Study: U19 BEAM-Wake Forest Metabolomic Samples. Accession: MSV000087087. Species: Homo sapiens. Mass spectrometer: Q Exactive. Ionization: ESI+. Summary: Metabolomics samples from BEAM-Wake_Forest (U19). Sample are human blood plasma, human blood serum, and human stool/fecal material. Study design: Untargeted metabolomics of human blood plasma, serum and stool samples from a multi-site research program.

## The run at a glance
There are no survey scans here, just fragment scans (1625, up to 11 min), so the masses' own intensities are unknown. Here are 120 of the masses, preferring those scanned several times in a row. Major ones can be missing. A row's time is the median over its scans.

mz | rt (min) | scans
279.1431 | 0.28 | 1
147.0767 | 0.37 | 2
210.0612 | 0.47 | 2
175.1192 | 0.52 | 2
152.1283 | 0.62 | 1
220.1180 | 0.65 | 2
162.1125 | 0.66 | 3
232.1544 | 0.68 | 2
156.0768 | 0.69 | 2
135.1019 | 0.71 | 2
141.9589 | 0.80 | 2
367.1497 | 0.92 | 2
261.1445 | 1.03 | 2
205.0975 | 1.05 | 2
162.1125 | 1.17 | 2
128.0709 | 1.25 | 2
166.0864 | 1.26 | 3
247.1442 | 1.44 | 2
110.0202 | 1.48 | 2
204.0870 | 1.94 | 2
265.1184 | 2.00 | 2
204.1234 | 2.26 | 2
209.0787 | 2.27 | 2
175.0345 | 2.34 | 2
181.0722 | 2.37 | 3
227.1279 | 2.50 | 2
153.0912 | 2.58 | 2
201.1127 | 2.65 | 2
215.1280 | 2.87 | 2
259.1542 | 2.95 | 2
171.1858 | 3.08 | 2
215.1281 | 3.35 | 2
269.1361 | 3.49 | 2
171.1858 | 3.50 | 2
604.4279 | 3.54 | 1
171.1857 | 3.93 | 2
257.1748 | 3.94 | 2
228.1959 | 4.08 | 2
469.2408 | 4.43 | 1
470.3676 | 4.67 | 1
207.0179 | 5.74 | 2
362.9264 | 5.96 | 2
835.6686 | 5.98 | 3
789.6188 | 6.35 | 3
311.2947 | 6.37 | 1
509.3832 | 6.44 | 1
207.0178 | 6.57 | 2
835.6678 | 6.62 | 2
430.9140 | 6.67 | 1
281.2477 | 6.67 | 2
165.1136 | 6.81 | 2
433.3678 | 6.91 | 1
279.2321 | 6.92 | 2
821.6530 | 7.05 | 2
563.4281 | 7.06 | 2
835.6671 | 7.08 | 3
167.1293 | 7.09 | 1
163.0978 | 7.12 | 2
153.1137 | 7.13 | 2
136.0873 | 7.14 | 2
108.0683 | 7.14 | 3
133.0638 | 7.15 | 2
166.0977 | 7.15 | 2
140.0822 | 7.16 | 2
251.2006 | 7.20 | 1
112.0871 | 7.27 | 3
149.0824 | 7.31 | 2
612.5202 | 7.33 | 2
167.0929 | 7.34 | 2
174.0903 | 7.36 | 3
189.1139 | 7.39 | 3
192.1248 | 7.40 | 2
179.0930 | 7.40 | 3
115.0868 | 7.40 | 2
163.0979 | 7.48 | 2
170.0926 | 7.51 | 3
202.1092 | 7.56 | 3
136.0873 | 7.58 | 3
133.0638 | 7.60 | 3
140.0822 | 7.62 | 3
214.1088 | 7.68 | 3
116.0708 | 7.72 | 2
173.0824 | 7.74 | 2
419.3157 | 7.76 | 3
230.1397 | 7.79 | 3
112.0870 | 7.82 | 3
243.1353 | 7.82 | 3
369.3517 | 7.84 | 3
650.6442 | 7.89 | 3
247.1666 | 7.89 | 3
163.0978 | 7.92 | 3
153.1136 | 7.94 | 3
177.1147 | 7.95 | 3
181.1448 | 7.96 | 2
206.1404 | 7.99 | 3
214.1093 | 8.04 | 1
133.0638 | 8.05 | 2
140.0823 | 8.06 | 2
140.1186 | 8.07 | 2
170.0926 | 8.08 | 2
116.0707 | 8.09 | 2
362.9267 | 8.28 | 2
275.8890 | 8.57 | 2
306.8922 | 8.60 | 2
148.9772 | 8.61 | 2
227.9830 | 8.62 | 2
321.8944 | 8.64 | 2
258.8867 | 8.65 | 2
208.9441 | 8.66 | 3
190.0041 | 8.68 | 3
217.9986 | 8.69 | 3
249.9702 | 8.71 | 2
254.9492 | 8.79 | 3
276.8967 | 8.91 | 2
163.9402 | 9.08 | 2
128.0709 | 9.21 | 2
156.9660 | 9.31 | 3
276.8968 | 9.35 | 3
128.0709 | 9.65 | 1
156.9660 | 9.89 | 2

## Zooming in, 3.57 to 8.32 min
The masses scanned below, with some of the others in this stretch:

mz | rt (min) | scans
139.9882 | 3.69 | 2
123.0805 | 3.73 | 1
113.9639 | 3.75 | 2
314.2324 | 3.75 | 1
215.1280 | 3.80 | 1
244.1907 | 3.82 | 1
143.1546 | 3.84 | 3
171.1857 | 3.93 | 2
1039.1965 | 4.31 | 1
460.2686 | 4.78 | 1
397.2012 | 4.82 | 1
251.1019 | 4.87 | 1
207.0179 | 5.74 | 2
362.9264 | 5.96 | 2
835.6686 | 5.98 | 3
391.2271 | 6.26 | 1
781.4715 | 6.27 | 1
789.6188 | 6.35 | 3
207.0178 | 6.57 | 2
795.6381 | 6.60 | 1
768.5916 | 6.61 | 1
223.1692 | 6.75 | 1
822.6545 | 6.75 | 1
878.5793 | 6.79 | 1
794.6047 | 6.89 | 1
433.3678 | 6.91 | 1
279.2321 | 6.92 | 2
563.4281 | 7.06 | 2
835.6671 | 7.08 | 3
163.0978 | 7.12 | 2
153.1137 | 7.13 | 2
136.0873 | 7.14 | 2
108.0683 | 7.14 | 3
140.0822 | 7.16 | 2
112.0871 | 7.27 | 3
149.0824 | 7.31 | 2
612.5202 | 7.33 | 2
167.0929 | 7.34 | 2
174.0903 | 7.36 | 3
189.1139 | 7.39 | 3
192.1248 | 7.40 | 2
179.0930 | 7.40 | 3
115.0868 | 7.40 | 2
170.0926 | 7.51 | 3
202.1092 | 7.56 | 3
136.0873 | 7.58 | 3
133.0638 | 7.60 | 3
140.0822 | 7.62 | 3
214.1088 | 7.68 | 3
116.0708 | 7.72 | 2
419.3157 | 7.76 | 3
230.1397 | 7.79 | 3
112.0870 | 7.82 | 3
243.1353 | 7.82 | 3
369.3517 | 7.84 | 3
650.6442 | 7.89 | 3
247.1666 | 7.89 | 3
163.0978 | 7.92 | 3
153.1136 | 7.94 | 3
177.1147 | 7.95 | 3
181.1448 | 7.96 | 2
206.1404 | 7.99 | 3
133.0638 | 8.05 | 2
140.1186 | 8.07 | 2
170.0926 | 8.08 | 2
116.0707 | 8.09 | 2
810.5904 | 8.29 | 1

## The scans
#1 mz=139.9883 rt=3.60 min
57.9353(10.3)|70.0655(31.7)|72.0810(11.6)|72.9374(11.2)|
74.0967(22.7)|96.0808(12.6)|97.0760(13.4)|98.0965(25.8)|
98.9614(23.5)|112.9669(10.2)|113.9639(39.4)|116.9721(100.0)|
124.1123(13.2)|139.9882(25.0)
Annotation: Likely inorganic or metal-containing ion.

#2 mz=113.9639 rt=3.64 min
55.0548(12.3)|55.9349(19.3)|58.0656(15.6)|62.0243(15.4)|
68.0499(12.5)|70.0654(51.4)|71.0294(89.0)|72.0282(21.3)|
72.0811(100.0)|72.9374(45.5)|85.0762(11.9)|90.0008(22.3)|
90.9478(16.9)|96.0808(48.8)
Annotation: Unknown.

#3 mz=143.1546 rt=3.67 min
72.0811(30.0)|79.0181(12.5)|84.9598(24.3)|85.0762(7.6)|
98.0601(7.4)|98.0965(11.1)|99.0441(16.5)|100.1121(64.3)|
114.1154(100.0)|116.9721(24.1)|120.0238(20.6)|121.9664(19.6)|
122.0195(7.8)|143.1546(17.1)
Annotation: C8H19N2+; most likely C8H18N2 as [M+H]+. No structure assigned.
Peak assignments:
- m/z 143.1546 C8H19N2+ precursor
- m/z 100.1121 C6H14N+ (C2H5N lost)
- m/z 98.0965 C6H12N+ (C2H7N lost)
- m/z 85.0762 C4H9N2+ (C4H10 lost)
- m/z 72.0811 C4H10N+ (C4H9N lost)

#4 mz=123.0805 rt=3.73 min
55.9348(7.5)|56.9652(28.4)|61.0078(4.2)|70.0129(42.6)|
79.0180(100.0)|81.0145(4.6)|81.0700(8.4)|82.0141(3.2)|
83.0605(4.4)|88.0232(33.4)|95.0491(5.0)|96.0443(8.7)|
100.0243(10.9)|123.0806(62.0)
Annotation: C8H11O+; most likely C8H10O as [M+H]+. No structure assigned.

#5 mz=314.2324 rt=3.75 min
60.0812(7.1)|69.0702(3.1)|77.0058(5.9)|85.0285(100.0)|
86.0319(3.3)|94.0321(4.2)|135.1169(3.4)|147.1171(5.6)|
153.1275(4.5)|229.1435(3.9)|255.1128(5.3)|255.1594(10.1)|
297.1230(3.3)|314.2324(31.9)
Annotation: Fragments are those of a acylcarnitine. Mass fits CAR 10:1, C17H31NO4, as [M+H]+.
Peak assignments:
- m/z 314.2324 C17H32NO4+ precursor
- m/z 255.1594 C14H23O4+ (C3H9N lost)
- m/z 153.1275 C10H17O+ (C7H15NO3 lost)
- m/z 147.1171 C11H15+
- m/z 85.0285 C4H5O2+
- m/z 60.0812 C3H10N+

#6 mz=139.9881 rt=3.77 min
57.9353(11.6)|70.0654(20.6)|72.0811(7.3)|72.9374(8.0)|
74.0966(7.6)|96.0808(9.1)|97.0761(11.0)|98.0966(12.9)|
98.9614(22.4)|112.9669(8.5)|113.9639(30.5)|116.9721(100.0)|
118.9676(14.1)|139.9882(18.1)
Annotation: Likely inorganic or metal-containing ion.

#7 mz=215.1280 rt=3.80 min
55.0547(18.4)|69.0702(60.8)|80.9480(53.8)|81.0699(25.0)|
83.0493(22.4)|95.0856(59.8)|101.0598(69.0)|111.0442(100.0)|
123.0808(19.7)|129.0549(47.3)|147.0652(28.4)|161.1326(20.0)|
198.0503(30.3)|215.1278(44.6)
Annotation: The ion is C11H19O4+.
Chance of each structure for C11H18O4 [M+H]+:
- 3,3-dimethyl-1,5-dioxacycloundecane-6,11-dione, CC1(C)COC(=O)CCCCC(=O)OC1, p=15%
- 2-methyl-1,6-dioxacyclododecane-7,12-dione, CC1CCCOC(=O)CCCCC(=O)O1, p=4%
- other, p=81%
Peak assignments:
- m/z 215.1278 C11H19O4+ precursor
- m/z 147.0652 C6H11O4+ (C5H8 lost)
- m/z 129.0549 C6H9O3+ (C5H10O lost)
- m/z 123.0808 C8H11O+ (C3H8O3 lost)
- m/z 111.0442 C6H7O2+ (C5H12O2 lost)
- m/z 101.0598 C5H9O2+ (C6H10O2 lost)
- m/z 95.0856 C7H11+ (C4H8O4 lost)
- m/z 83.0493 C5H7O+ (C6H12O3 lost)
- m/z 81.0699 C6H9+ (C5H10O4 lost)
- m/z 69.0702 C5H9+ (C6H10O4 lost)
- m/z 55.0547 C4H7+ (C7H12O4 lost)

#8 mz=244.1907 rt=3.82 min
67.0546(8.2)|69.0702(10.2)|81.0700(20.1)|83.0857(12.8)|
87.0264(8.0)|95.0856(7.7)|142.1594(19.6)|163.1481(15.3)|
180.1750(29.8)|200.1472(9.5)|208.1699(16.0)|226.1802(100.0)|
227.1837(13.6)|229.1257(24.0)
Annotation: C13H26NO3+; most likely C13H25NO3 as [M+H]+. No structure assigned.
Chance of each structure for C13H25NO3 [M+H]+:
- 13-amino-13-oxotridecanoic acid, NC(=O)CCCCCCCCCCCC(=O)O (in silico), p=21%
- other, p=79%
Peak assignments:
- m/z 226.1802 C13H24NO2+ (H2O lost)
- m/z 208.1699 C13H22NO+ (2 H2O lost)
- m/z 180.1750 C12H22N+ (CH2O2 + H2O lost)
- m/z 163.1481 C12H19+
- m/z 142.1594 C9H20N+ (C4H6O3 lost)
- m/z 95.0856 C7H11+ (C6H15NO3 lost)
- m/z 83.0857 C6H11+ (C7H15NO3 lost)
- m/z 81.0700 C6H9+ (C7H17NO3 lost)
- m/z 69.0702 C5H9+ (C8H17NO3 lost)
- m/z 67.0546 C5H7+ (C8H19NO3 lost)

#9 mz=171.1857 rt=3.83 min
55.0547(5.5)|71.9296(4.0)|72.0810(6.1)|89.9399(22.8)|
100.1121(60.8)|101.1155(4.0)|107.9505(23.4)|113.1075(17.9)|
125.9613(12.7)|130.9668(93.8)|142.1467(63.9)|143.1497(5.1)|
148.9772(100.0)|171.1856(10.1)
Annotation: The ion is C10H23N2+. This scan alone may not settle the call. Much of the strong signal is not assigned to this ion.

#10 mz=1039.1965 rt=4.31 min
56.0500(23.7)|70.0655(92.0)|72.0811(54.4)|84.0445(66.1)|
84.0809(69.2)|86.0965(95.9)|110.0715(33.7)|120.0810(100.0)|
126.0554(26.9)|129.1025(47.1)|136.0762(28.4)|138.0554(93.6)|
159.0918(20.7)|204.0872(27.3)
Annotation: By mass alone: 159.0918 C10H11N2+, 138.0554 C7H8NO2+, 136.0762 C8H10NO+, 129.1025 C6H13N2O+, 126.0554 C6H8NO2+, 120.0810 C8H10N+, 110.0715 C5H8N3+, 86.0965 C5H12N+, 84.0809 C5H10N+, 84.0445 C4H6NO+, 72.0811 C4H10N+, 70.0655 C4H8N+, 56.0500 C3H6N+.

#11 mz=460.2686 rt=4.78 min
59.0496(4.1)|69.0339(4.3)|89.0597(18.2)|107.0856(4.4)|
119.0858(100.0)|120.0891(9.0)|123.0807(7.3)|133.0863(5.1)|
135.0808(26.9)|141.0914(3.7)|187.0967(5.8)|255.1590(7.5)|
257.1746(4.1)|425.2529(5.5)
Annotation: By mass alone: 135.0808 C9H11O+, 133.0863 C6H13O3+, 123.0807 C8H11O+, 119.0858 C9H11+, 89.0597 C4H9O2+. Candidate ion formulas, none certain: C26H38NO6+ 0.20.

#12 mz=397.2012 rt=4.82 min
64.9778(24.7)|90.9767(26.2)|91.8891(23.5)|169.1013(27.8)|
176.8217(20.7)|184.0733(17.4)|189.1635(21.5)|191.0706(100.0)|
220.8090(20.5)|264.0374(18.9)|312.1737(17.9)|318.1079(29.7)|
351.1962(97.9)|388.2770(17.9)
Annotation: Tentative composition C24H29O5+.
Peak assignments:
- m/z 351.1962 C23H27O3+ (CH2O2 lost)
- m/z 191.0706 C11H11O3+
- m/z 189.1635 C14H21+
- m/z 169.1013 C13H13+

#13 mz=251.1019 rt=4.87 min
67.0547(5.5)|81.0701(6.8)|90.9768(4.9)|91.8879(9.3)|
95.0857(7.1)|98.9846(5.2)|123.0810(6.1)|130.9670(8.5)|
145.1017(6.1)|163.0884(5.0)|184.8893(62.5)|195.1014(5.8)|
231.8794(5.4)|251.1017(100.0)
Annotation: By mass alone: 123.0810 C8H11O+, 95.0857 C7H11+, 81.0701 C6H9+, 67.0547 C5H7+.

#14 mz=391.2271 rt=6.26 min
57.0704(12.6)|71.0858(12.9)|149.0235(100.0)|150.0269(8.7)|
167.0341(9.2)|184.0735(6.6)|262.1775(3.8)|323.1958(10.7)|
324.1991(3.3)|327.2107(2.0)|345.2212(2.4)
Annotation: By mass alone: 71.0858 C5H11+, 57.0704 C4H9+.

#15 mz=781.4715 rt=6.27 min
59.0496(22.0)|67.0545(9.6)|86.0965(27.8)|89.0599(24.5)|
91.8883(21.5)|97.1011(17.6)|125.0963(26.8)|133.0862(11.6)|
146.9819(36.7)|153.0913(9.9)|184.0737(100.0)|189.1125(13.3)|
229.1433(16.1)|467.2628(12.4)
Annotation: By mass alone: 153.0913 C9H13O2+, 133.0862 C6H13O3+, 125.0963 C8H13O+, 97.1011 C7H13+, 89.0599 C4H9O2+, 86.0965 C5H12N+, 67.0545 C5H7+, 59.0496 C3H7O+.

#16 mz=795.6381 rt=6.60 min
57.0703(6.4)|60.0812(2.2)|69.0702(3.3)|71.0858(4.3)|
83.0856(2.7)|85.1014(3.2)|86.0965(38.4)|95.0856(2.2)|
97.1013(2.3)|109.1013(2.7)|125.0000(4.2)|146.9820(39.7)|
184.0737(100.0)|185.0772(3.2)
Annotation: By mass alone: 86.0965 C5H12N+, 57.0703 C4H9+.

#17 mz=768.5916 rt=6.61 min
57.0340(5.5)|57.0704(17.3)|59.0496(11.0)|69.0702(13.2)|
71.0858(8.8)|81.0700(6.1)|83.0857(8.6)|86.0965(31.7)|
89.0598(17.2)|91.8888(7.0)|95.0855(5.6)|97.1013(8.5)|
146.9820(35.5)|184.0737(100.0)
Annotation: Tentatively the lipid PC O-36:4 (C44H82NO7P, [M+H]+). This scan alone may not settle the call.
Peak assignments:
- m/z 184.0737 C5H15NO4P+
- m/z 97.1013 C7H13+
- m/z 95.0855 C7H11+
- m/z 86.0965 C5H12N+
- m/z 83.0857 C6H11+
- m/z 81.0700 C6H9+
- m/z 71.0858 C5H11+
- m/z 69.0702 C5H9+
- m/z 59.0496 C3H7O+
- m/z 57.0704 C4H9+
- m/z 57.0340 C3H5O+

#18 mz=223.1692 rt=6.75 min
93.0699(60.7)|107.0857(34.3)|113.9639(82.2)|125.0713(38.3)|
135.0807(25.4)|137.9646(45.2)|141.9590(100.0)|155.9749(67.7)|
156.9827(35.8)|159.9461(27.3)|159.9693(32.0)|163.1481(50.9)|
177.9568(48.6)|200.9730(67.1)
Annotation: Tentative composition C14H23O2+. Much of the strong signal is not assigned to this ion.

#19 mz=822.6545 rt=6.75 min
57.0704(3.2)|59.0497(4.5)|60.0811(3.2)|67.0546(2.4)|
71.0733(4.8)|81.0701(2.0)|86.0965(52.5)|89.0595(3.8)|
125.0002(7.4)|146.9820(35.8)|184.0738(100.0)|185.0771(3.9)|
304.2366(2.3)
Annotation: Tentative composition C46H91N2NaO6P+. What was isolated is the M+1 isotope of that ion.

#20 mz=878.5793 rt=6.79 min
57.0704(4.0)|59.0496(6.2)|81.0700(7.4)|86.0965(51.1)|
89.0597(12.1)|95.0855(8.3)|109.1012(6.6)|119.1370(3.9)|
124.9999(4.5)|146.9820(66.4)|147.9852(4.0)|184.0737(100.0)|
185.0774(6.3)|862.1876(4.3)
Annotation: By mass alone: 109.1012 C8H13+, 95.0855 C7H11+, 89.0597 C4H9O2+, 86.0965 C5H12N+, 81.0700 C6H9+, 59.0496 C3H7O+.

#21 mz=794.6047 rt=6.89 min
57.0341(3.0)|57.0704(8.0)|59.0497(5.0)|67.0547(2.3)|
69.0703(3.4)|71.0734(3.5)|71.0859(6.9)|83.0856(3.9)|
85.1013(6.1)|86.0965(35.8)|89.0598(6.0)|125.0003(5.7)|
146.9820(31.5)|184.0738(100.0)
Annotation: C46H85NO7P+; most likely C46H84NO7P as [M+H]+. No structure assigned. This scan alone may not settle the call.
Peak assignments:
- m/z 184.0738 C5H15NO4P+
- m/z 125.0003 C2H6O4P+
- m/z 86.0965 C5H12N+
- m/z 85.1013 C6H13+
- m/z 71.0859 C5H11+
- m/z 59.0497 C3H7O+
- m/z 57.0704 C4H9+

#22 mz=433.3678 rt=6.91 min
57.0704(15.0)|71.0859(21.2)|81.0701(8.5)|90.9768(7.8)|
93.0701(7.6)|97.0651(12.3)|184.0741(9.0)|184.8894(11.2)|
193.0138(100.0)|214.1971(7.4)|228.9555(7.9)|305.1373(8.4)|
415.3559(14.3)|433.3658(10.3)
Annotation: Tentative composition C28H49O3+. Much of the strong signal is not assigned to this ion.

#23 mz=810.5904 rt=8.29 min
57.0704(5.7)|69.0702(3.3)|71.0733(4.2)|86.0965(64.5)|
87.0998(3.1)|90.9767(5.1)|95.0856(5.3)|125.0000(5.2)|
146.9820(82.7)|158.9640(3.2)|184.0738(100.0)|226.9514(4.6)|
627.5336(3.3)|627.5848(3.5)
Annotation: By mass alone: 95.0856 C7H11+, 86.0965 C5H12N+, 57.0704 C4H9+.

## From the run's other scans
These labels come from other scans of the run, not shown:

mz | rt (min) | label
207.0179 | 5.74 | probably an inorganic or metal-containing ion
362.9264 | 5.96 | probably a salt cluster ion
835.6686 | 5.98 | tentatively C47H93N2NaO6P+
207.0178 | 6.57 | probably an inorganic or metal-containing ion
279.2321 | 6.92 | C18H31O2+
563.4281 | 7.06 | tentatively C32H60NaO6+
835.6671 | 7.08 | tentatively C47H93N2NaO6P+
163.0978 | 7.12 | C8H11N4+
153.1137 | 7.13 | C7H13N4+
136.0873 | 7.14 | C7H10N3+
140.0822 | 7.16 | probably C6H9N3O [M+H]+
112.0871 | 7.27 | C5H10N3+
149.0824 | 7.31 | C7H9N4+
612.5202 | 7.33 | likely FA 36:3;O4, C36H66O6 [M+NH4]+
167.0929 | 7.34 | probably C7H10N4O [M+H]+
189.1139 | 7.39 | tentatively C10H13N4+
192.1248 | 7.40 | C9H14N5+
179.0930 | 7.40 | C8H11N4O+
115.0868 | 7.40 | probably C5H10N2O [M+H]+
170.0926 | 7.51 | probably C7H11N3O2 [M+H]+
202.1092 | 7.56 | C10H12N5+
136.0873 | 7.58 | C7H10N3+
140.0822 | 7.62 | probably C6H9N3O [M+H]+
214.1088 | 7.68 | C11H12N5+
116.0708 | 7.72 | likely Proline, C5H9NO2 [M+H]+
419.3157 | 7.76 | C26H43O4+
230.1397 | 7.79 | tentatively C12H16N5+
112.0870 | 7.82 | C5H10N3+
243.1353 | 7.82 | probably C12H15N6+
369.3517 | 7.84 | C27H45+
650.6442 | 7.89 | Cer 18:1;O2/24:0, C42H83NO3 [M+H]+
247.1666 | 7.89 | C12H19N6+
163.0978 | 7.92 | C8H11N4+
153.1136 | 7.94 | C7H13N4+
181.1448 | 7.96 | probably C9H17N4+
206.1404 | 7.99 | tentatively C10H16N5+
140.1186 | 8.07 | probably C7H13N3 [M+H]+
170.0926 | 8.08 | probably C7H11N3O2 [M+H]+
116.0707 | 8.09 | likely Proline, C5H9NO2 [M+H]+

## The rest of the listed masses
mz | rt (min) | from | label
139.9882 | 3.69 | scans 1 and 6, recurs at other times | probably an inorganic or metal-containing ion (perhaps background, or a peak's tail)
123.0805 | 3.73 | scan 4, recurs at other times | probably C8H10O [M+H]+ (perhaps background, or a peak's tail)
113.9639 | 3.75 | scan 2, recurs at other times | unassigned (perhaps background, or a peak's tail)
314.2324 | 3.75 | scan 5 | CAR 10:1, C17H31NO4 [M+H]+
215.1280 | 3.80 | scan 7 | C11H19O4+
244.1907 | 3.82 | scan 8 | probably C13H25NO3 [M+H]+
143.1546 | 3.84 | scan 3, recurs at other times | probably C8H18N2 [M+H]+ (perhaps background, or a peak's tail)
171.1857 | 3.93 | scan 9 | probably C10H23N2+ (the spectrum may be mixed)
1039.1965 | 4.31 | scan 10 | unassigned
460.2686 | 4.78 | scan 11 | unassigned
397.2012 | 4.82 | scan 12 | tentatively C24H29O5+
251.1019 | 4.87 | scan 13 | unassigned
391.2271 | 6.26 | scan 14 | unassigned
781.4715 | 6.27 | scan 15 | unassigned
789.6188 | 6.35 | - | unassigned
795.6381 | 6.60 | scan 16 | unassigned
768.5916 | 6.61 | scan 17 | tentatively PC O-36:4, C44H82NO7P [M+H]+
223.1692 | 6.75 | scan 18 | tentatively C14H23O2+ (the spectrum may be mixed)
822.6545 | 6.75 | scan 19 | perhaps an isotope peak of C46H91N2NaO6P+
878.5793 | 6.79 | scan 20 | unassigned
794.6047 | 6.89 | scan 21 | probably C46H84NO7P [M+H]+
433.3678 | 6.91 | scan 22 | tentatively C28H49O3+ (the spectrum may be mixed)
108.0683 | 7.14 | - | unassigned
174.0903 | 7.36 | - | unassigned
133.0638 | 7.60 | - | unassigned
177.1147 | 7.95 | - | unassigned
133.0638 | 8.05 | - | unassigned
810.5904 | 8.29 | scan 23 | unassigned